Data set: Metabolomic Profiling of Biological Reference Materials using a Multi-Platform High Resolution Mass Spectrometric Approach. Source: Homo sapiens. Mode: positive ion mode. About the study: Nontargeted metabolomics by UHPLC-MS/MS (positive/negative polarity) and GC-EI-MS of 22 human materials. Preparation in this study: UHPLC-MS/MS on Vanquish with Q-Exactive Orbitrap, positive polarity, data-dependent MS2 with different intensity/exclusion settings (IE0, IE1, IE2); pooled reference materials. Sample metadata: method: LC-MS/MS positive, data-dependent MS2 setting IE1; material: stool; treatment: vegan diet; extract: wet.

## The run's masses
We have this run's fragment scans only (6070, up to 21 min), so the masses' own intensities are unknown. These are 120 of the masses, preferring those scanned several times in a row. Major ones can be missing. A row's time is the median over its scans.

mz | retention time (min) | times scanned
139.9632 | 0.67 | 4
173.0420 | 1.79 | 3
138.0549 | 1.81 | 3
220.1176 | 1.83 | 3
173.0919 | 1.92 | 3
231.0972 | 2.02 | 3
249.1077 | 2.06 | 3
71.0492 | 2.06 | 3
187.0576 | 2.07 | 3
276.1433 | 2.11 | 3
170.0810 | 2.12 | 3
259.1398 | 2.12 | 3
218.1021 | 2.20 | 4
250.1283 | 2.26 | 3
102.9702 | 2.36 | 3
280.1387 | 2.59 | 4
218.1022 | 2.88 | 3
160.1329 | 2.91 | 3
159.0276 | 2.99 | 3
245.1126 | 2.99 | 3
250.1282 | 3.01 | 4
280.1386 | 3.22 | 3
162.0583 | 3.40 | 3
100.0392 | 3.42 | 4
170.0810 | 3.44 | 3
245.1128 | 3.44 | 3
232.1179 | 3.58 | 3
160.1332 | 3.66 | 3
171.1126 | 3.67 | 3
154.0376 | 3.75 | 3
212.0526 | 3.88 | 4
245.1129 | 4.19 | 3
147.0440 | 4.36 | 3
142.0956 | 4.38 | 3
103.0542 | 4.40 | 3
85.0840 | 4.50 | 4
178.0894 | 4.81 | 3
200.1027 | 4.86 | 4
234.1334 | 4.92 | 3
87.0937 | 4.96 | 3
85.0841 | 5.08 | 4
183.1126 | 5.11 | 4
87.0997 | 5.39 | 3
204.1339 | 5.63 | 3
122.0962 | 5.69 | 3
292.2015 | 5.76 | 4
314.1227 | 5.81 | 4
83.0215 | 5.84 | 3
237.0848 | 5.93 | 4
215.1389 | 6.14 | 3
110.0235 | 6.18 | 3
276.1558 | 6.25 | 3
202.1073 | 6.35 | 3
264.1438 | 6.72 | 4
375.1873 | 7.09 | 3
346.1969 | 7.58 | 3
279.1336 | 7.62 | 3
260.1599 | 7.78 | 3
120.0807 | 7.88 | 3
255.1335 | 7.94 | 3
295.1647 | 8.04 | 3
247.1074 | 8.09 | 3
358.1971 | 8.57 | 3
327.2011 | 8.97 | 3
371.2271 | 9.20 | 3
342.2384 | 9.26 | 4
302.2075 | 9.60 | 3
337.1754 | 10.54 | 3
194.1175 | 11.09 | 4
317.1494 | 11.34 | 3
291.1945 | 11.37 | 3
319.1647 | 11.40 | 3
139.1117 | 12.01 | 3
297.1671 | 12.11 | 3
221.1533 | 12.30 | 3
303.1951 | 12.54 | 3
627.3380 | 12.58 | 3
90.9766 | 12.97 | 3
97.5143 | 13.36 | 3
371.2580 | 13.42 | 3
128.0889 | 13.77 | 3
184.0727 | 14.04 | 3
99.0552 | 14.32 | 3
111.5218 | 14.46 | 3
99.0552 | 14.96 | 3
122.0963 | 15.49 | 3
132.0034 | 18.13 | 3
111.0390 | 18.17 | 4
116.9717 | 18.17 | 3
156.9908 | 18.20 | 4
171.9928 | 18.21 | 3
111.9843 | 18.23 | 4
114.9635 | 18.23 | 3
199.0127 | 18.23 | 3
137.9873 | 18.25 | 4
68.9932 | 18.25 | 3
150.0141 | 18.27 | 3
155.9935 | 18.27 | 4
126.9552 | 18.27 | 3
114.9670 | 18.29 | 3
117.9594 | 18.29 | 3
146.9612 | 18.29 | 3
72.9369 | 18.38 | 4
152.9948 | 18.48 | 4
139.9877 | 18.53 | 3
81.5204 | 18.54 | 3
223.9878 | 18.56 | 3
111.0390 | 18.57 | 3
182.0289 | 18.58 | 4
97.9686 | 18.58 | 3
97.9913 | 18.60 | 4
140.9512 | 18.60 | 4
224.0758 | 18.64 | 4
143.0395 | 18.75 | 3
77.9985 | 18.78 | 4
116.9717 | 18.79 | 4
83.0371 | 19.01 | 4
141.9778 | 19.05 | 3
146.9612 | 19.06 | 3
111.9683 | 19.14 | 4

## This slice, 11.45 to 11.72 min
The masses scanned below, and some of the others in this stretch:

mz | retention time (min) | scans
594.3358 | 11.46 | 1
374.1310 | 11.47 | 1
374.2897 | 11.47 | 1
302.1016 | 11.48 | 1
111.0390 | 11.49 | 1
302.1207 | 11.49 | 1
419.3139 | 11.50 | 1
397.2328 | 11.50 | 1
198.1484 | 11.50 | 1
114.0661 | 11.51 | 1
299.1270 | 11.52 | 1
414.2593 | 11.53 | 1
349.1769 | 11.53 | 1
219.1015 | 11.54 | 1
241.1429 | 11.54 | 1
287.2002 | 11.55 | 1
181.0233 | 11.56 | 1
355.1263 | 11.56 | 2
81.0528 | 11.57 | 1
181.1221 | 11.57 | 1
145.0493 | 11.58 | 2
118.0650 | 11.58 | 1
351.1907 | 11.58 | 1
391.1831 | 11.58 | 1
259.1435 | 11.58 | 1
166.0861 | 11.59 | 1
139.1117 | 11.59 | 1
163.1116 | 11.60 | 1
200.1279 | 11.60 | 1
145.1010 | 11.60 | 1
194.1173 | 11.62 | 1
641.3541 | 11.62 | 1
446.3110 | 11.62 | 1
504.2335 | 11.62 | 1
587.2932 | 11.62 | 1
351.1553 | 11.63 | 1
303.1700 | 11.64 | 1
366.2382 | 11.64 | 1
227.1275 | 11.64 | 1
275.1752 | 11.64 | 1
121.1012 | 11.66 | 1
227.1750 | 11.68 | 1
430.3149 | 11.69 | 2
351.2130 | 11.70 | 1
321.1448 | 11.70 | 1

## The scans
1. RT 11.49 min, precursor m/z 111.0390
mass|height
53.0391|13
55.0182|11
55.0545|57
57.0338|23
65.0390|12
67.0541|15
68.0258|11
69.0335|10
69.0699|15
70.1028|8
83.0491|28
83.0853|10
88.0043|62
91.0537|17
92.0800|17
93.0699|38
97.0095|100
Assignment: No confident match or formula.

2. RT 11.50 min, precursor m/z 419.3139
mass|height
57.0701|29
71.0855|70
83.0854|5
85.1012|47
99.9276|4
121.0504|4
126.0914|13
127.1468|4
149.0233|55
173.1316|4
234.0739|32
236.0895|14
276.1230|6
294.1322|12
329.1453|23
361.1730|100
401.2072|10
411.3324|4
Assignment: Ion formula probably C26H43O4+. A better scan would help confirm this.
Peak assignments: 173.1316: C13H17+ | 149.0233: C8H5O3+ | 121.0504: C4H9O4+ | 85.1012: C6H13+ | 83.0854: C6H11+ | 71.0855: C5H11+ | 57.0701: C4H9+

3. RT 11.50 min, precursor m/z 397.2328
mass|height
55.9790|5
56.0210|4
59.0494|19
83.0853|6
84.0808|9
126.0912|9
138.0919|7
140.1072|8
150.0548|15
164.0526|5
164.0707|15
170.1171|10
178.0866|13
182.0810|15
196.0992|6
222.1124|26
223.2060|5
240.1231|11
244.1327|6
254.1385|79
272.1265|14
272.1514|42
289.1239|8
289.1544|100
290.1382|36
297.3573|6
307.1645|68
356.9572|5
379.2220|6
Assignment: Ranked ion formulas (unconfirmed): C20H33N2O6+, score 0.67. If right, neutral C20H32N2O6, [M+H]+. Assuming C20H33N2O6+: fragments: 379.2220 C20H31N2O5+, 307.1645 C16H23N2O4+, 254.1385 C13H20NO4+, 240.1231 C12H18NO4+, 223.2060 C15H27O+, 222.1124 C12H16NO3+, 182.0810 C9H12NO3+, 178.0866 C10H12NO2+, 170.1171 C9H16NO2+, 164.0707 C9H10NO2+, 150.0548 C8H8NO2+, 140.1072 C8H14NO+, 138.0919 C8H12NO+, 126.0912 C7H12NO+, 84.0808 C5H10N+, 83.0853 C6H11+, 59.0494 C3H7O+.

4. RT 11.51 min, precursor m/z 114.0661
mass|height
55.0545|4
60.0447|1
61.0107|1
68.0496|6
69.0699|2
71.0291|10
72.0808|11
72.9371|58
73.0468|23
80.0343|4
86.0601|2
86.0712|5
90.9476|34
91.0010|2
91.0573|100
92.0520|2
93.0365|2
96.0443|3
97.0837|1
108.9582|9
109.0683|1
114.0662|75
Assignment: Ion formula probably C4H8N3O+. The call may need more than this one scan. Much of the strong signal is not assigned to this ion.

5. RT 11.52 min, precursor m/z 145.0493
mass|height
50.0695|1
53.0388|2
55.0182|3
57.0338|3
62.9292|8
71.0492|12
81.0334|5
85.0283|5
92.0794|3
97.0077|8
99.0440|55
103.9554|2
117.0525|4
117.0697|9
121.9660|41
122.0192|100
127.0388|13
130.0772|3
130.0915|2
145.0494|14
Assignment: The ion is C6H9O4+.

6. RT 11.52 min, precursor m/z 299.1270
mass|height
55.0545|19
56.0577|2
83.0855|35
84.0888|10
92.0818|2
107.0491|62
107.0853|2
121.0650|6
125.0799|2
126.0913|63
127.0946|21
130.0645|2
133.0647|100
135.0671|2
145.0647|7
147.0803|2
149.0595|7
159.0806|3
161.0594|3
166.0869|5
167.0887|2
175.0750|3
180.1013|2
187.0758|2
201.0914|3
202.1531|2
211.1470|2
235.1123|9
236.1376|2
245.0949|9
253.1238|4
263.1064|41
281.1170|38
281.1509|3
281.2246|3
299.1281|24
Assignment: Likely Enterolactone, O=C1OCC(Cc2cccc(O)c2)C1Cc1cccc(O)c1 or a close isomer (C18H18O4, [M+H]+). Likely class: Furanoid lignans.
Peak assignments: 299.1281: precursor | 281.1170: C18H17O3+ (loss of H2O) | 263.1064: C18H15O2+ (loss of 2 H2O) | 235.1123: C17H15O+ (loss of CH2O2 + H2O) | 149.0595: C9H9O2+ | 145.0647: C10H9O+ | 133.0647: C9H9O+ | 121.0650: C8H9O+ | 107.0491: C7H7O+ | 83.0855: C6H11+ | 55.0545: C4H7+
Structure candidates for C18H18O4 [M+H]+, most likely first: Enterolactone, O=C1OCC(Cc2cccc(O)c2)C1Cc1cccc(O)c1 0.42 | not listed 0.58

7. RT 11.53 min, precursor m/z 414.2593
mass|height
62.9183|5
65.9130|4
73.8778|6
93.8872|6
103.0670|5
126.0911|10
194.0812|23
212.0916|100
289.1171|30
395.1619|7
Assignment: Ranked ion formulas (unconfirmed): C20H36N3O6+, score 0.22. Small ions: 126.0911 C7H12NO+.

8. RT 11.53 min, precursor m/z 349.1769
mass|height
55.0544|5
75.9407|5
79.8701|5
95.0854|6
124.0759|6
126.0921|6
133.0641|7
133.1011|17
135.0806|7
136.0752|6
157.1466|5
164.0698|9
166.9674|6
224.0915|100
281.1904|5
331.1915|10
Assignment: Ion formula probably C18H25N2O5+. A better scan would help confirm this.
Peak assignments: 224.0915: C11H14NO4+ | 164.0698: C9H10NO2+ | 136.0752: C8H10NO+ | 135.0806: C9H11O+ | 133.1011: C10H13+ | 133.0641: C9H9O+ | 126.0921: C7H12NO+ | 124.0759: C7H10NO+ | 95.0854: C7H11+ | 55.0544: C4H7+

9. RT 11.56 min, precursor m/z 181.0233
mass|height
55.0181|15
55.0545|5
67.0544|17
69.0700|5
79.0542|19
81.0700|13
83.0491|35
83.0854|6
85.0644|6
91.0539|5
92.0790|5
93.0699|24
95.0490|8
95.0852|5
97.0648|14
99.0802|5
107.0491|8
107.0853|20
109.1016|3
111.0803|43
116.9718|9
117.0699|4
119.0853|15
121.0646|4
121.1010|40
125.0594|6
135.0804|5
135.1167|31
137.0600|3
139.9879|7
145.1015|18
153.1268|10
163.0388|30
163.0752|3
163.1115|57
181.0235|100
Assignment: Small ions: 55.0181 C3H3O+.

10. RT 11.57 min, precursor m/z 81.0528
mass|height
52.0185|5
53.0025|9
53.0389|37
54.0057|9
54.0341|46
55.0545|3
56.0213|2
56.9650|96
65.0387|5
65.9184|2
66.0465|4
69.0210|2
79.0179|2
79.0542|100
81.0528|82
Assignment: Unassigned.

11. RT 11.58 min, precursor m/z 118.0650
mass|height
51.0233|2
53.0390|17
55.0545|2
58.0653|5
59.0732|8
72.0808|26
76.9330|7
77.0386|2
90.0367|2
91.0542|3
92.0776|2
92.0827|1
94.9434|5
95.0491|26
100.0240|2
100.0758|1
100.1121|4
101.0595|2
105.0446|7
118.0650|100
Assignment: The ion is C8H8N+.

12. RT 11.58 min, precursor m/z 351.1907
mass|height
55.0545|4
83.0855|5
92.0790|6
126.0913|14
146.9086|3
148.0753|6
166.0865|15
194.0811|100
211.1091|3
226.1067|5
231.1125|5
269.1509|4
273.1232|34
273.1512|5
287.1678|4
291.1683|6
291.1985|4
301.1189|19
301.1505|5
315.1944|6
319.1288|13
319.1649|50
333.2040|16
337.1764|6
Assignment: Ion formula probably C18H27N2O5+.
Peak assignments: 337.1764: C17H25N2O5+ (loss of CH2) | 319.1649: C17H23N2O4+ (loss of CH4O) | 273.1232: C15H17N2O3+ | 231.1125: C13H15N2O2+ | 226.1067: C11H16NO4+ | 194.0811: C10H12NO3+ | 166.0865: C9H12NO2+ | 148.0753: C9H10NO+ | 126.0913: C7H12NO+ | 83.0855: C6H11+ | 55.0545: C4H7+

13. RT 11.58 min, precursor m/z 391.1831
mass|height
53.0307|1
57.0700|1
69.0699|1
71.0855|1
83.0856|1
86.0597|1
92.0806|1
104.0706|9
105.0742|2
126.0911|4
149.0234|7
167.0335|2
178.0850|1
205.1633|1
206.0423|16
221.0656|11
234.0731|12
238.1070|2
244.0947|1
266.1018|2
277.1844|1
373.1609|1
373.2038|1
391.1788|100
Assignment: Small ions: 126.0911 C7H12NO+, 104.0706 C4H10NO2+, 86.0597 C4H8NO+, 83.0856 C6H11+, 71.0855 C5H11+, 57.0700 C4H9+.

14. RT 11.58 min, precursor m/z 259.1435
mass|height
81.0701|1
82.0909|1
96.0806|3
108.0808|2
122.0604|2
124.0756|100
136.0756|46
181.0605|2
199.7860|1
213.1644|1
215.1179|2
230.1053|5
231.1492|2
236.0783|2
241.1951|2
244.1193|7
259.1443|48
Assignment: Ranked ion formulas (unconfirmed): C15H19N2O2+, score 0.85. If right, neutral C15H18N2O2, [M+H]+. Assuming C15H19N2O2+: fragments: 136.0756 C8H10NO+, 124.0756 C7H10NO+.

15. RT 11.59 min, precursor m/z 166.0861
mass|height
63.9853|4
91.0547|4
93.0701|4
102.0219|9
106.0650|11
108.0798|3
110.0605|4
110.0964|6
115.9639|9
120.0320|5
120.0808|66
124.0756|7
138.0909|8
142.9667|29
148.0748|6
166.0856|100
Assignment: Ion C9H12NO2+, likely [M+H]+ of C9H11NO2; structure open.
Peak assignments: 166.0856: precursor | 148.0748: C9H10NO+ (loss of H2O) | 138.0909: C8H12NO+ (loss of CO) | 124.0756: C7H10NO+ (loss of C2H2O) | 120.0808: C8H10N+ (loss of CH2O2) | 110.0964: C7H12N+ (loss of C2O2) | 110.0605: C6H8NO+ (loss of C3H4O) | 108.0798: C7H10N+ (loss of C2H2O2) | 106.0650: C7H8N+ (loss of C2H4O2) | 93.0701: C7H9+ (loss of C2H3NO2) | 91.0547: C7H7+ (loss of C2H5NO2)

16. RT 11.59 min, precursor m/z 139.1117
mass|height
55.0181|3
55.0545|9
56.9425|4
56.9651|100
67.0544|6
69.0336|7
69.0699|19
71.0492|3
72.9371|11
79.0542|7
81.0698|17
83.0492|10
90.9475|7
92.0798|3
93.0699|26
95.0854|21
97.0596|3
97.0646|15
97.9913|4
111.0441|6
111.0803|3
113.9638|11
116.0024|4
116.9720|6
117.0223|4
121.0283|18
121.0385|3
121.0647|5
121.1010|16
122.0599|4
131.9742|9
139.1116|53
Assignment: The ion is C9H15O+.

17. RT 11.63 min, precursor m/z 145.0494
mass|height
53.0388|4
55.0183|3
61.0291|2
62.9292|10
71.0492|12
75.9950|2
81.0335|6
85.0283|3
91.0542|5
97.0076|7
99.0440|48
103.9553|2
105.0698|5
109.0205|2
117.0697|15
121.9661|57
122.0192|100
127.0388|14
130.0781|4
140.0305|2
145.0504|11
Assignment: The ion is C6H9O4+.

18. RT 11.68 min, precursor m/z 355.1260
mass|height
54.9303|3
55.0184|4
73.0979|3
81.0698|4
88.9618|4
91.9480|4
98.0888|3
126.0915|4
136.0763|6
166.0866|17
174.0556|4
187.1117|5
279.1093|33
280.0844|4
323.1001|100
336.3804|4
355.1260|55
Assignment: Ranked ion formulas (unconfirmed): C17H20N2NaO5+, score 0.09. Mass differences fit CH4O to 323.1001. Small ions: 166.0866 C9H12NO2+.

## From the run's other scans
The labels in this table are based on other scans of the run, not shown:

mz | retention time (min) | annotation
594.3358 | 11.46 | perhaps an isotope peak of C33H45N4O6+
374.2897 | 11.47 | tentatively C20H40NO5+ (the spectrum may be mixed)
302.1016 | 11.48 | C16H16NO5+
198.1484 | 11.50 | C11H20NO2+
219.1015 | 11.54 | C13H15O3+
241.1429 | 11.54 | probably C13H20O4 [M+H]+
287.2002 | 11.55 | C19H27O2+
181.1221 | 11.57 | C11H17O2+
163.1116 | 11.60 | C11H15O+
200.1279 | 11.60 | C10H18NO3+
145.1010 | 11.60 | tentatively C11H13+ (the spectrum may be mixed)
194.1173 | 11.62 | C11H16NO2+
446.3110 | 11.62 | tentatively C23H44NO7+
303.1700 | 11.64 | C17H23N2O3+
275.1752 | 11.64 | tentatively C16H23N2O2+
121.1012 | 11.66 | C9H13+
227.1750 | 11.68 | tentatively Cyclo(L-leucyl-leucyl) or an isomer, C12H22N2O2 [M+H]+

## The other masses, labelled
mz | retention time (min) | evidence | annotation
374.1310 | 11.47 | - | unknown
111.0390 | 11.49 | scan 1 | unknown
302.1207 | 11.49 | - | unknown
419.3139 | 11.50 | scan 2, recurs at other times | tentatively C26H43O4+ (perhaps background, or a peak's tail)
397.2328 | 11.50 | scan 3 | unknown
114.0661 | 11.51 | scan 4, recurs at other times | tentatively C4H8N3O+ (the spectrum may be mixed) (perhaps background, or a peak's tail)
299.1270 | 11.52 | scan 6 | likely Enterolactone or an isomer, C18H18O4 [M+H]+
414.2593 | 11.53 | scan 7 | unknown
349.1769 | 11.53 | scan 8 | tentatively C18H25N2O5+
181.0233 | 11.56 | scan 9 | unknown
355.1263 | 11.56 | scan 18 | unknown
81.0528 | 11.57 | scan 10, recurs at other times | unknown (perhaps background, or a peak's tail)
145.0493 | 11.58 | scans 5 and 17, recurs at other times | probably C6H9O4+ (perhaps background, or a peak's tail)
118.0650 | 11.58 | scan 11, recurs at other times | probably C8H8N+ (perhaps background, or a peak's tail)
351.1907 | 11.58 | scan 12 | tentatively C18H27N2O5+
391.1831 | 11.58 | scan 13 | unknown
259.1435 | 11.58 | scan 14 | unknown
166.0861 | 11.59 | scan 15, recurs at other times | probably C9H11NO2 [M+H]+ (perhaps background, or a peak's tail)
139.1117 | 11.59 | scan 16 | probably C9H15O+
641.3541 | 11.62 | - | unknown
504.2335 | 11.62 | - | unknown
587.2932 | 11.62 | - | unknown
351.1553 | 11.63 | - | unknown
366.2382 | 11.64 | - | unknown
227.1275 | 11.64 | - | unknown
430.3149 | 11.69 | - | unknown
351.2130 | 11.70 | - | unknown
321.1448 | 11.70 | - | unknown